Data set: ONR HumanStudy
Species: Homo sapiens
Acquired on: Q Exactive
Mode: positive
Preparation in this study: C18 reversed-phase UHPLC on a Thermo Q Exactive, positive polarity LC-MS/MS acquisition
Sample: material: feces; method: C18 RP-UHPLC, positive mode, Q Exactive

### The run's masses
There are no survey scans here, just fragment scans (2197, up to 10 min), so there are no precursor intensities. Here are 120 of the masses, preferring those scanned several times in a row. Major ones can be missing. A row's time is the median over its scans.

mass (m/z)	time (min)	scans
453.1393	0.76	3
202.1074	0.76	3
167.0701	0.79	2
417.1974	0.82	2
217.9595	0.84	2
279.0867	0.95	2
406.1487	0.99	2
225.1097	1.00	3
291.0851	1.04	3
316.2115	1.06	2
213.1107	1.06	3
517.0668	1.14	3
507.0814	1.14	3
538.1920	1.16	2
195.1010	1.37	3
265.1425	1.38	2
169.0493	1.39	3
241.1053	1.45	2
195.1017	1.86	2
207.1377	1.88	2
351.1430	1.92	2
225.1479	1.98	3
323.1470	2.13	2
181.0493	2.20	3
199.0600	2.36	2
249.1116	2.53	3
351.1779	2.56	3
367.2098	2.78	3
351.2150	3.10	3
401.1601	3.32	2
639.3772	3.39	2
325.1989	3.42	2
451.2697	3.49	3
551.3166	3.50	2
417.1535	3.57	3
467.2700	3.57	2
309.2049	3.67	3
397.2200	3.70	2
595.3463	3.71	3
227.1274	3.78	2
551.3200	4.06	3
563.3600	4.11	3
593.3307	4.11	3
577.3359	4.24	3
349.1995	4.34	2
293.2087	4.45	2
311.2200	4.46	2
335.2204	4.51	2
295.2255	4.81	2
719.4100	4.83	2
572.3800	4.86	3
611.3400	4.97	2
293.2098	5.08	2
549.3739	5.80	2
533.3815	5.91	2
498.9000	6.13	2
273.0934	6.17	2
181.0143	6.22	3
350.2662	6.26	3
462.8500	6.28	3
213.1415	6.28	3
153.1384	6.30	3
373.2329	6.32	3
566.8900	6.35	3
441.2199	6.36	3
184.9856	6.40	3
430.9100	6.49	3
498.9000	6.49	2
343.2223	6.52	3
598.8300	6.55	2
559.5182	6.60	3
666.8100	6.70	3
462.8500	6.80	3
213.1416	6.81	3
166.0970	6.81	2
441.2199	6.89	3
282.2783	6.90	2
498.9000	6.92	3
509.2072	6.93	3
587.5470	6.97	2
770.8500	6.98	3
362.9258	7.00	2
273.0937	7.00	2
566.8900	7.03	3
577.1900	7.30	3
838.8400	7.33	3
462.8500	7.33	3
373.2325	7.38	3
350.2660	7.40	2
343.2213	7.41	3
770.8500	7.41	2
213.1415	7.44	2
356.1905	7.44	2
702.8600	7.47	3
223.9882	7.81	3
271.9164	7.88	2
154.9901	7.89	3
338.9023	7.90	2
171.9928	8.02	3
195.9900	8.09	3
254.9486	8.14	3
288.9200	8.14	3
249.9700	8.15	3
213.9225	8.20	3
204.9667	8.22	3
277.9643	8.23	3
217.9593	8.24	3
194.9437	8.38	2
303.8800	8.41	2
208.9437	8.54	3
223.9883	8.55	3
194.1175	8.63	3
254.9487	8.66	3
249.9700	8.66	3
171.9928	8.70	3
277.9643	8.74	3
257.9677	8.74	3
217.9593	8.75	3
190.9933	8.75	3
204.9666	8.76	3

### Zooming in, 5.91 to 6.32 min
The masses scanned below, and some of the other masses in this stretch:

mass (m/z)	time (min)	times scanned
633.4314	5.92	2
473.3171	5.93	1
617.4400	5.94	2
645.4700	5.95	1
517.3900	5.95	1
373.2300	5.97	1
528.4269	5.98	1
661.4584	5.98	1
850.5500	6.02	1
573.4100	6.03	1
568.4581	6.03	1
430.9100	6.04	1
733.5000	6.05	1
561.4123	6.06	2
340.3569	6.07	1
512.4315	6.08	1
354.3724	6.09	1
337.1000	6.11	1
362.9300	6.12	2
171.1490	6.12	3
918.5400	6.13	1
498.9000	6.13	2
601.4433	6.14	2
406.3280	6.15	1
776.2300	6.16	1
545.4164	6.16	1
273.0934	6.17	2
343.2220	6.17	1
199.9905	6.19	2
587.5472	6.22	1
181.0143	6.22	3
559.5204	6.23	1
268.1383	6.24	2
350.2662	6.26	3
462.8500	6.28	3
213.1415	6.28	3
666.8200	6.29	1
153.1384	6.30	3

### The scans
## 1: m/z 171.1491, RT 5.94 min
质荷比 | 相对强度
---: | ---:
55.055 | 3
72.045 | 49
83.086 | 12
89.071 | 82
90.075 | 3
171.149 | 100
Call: Likely formula C9H18N2O ([M+H]+, ion C9H19N2O+).
Annotated peaks: m/z 171.149 C9H19N2O+ precursor | m/z 89.071 C3H9N2O+ | m/z 83.086 C6H11+ | m/z 72.045 C3H6NO+ | m/z 55.055 C4H7+
Possible structures for C9H18N2O [M+H]+ (probability): 3-Cyclohexyl-1,1-dimethylurea, CN(C)C(=O)NC1CCCCC1, p=0.28 | none of these, p=0.72

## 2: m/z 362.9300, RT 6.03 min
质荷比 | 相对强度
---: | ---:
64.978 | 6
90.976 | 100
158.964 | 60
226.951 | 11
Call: Reads as salt cluster ion.

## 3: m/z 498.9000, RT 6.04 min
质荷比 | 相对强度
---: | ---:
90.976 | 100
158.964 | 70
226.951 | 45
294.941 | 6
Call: Reads as salt cluster ion.

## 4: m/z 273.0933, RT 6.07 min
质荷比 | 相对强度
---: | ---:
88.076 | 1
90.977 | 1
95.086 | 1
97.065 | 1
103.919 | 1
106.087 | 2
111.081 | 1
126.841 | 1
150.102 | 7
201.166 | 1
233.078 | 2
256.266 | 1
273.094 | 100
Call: Tentative composition C10H18NaO7+. This ion alone may not settle the call.
Annotated peaks: m/z 273.094 C10H18NaO7+ precursor | m/z 111.081 C7H11O+ | m/z 97.065 C6H9O+ | m/z 95.086 C7H11+

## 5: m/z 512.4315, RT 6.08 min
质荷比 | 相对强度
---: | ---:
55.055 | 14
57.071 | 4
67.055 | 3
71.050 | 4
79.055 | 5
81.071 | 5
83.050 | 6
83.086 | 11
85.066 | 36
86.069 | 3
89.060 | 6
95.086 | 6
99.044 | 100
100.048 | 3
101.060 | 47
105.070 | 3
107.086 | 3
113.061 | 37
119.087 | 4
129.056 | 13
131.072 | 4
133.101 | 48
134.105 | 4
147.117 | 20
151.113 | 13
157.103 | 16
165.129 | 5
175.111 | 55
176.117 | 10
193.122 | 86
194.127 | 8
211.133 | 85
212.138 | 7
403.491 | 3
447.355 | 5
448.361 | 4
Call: Likely formula C30H54O5 ([M+NH4]+, ion C30H58NO5+).
Annotated peaks: m/z 211.133 C12H19O3+ | m/z 193.122 C12H17O2+ | m/z 175.111 C12H15O+ | m/z 147.117 C11H15+ | m/z 133.101 C10H13+ | m/z 113.061 C6H9O2+ | m/z 101.060 C5H9O2+ | m/z 99.044 C5H7O2+ | m/z 95.086 C7H11+ | m/z 85.066 C5H9O+ | m/z 83.086 C6H11+ | m/z 83.050 C5H7O+ | m/z 81.071 C6H9+ | m/z 79.055 C6H7+ | m/z 55.055 C4H7+

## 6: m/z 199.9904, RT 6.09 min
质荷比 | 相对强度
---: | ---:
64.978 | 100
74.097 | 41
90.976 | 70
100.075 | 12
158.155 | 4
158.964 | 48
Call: Reads as inorganic or metal-containing ion.

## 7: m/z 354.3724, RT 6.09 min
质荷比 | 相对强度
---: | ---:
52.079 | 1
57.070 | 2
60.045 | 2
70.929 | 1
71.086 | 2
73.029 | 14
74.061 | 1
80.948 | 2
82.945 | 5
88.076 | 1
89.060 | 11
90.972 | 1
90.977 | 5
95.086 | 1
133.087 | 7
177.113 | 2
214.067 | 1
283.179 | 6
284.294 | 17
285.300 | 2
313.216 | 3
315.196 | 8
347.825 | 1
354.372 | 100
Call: Tentative composition C23H48NO+. A better scan would help confirm this.

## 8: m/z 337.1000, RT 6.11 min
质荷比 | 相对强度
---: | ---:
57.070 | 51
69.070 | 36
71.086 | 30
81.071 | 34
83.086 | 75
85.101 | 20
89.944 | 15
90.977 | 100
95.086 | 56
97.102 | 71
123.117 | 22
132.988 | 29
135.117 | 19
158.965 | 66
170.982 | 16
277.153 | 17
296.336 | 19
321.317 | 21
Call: Small ions: 135.117 C10H15+, 123.117 C9H15+, 97.102 C7H13+, 95.086 C7H11+, 85.101 C6H13+, 83.086 C6H11+, 81.071 C6H9+, 71.086 C5H11+, 69.070 C5H9+, 57.070 C4H9+. No formula scored well. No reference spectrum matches.

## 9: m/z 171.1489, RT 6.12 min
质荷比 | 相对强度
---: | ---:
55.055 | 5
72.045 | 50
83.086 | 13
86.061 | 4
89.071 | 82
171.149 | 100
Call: Likely formula C9H18N2O ([M+H]+, ion C9H19N2O+).
Annotated peaks: m/z 171.149 C9H19N2O+ precursor | m/z 89.071 C3H9N2O+ | m/z 86.061 C4H8NO+ | m/z 83.086 C6H11+ | m/z 72.045 C3H6NO+ | m/z 55.055 C4H7+
Possible structures for C9H18N2O [M+H]+ (probability): 3-Cyclohexyl-1,1-dimethylurea, CN(C)C(=O)NC1CCCCC1, p=0.28 | none of these, p=0.72

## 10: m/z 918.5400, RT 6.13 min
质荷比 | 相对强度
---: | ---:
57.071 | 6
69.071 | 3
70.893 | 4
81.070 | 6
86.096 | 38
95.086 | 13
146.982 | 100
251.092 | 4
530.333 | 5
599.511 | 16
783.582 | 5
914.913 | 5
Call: Small ions: 95.086 C7H11+, 86.096 C5H12N+, 81.070 C6H9+, 57.071 C4H9+. Possible markers: 86.096 (leucine or isoleucine immonium). No formula scored well. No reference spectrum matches.

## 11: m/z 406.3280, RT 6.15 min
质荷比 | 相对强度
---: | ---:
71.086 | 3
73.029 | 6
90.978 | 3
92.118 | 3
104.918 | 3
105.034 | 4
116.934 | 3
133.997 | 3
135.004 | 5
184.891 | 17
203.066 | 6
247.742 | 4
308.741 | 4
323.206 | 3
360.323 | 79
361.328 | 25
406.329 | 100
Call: Tentative composition C23H45NNaO3+. This ion alone may not settle the call.
Annotated peaks: m/z 406.329 C23H45NNaO3+ precursor | m/z 360.323 C22H43NNaO+ | m/z 105.034 C7H5O+ | m/z 73.029 C3H5O2+ | m/z 71.086 C5H11+

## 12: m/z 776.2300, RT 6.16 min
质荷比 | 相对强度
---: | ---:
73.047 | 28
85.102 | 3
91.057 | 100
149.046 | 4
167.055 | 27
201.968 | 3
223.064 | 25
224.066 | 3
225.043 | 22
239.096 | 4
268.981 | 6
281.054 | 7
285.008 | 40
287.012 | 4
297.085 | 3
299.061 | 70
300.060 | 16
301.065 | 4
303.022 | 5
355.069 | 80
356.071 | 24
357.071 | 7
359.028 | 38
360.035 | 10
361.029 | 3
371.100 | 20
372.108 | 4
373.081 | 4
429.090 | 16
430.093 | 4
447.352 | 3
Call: Reads as siloxane background ion.

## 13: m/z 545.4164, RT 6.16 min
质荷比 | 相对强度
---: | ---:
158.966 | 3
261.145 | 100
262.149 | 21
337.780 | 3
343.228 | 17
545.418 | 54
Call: Tentative composition C32H58NaO5+. A better scan would help confirm this.
Annotated peaks: m/z 545.418 C32H58NaO5+ precursor | m/z 261.145 C14H22NaO3+

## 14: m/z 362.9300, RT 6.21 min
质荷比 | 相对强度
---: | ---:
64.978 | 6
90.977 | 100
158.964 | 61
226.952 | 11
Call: Reads as salt cluster ion.

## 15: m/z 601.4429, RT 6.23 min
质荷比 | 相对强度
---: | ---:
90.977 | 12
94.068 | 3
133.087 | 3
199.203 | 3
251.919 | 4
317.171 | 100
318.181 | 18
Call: Likely formula C35H62O6 ([M+Na]+, ion C35H62NaO6+). This ion alone may not settle the call.
Annotated peaks: m/z 317.171 C17H26NaO4+

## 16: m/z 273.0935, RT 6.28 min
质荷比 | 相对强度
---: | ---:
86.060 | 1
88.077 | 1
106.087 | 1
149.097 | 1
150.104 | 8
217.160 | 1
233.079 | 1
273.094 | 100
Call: Tentative composition C10H18NaO7+. This ion alone may not settle the call.

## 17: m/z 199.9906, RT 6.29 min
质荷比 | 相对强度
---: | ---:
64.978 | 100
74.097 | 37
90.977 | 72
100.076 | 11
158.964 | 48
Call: Reads as inorganic or metal-containing ion.

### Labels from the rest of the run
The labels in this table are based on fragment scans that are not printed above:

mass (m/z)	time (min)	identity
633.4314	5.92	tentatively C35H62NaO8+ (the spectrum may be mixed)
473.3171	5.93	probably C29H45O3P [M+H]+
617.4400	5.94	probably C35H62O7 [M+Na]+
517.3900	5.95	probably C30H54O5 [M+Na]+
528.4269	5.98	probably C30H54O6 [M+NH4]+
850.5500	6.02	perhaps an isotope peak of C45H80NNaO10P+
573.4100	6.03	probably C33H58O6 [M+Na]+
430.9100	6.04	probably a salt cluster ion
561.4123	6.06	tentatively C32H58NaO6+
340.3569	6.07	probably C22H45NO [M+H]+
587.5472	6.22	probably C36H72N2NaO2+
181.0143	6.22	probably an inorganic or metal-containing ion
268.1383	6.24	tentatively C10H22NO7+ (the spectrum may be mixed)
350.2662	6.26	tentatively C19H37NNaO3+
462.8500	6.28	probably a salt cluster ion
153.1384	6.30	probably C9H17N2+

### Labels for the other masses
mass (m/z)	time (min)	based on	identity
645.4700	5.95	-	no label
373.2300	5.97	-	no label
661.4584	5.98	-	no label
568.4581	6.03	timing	probably [M+NH4]+ of the molecule that gives 573.4100 (C33H58O6)
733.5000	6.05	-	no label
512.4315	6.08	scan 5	probably C30H54O5 [M+NH4]+
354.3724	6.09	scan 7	tentatively C23H48NO+
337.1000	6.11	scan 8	no label
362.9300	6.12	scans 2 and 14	probably a salt cluster ion
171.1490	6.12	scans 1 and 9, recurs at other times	probably C9H18N2O [M+H]+ (perhaps background, or a peak's tail)
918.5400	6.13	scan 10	no label
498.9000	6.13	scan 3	probably a salt cluster ion
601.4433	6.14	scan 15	probably C35H62O6 [M+Na]+
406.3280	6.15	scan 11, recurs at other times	tentatively C23H45NNaO3+ (perhaps background, or a peak's tail)
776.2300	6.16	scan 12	probably a siloxane background ion
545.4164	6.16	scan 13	tentatively C32H58NaO5+
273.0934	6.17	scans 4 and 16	tentatively C10H18NaO7+
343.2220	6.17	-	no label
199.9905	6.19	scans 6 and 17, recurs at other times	probably an inorganic or metal-containing ion (perhaps background, or a peak's tail)
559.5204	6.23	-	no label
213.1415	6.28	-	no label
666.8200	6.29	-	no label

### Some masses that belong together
- At 6.03 min, 2 masses probably come from one molecule, C33H58O6: 573.4100 [M+Na]+ and 568.4581 [M+NH4]+.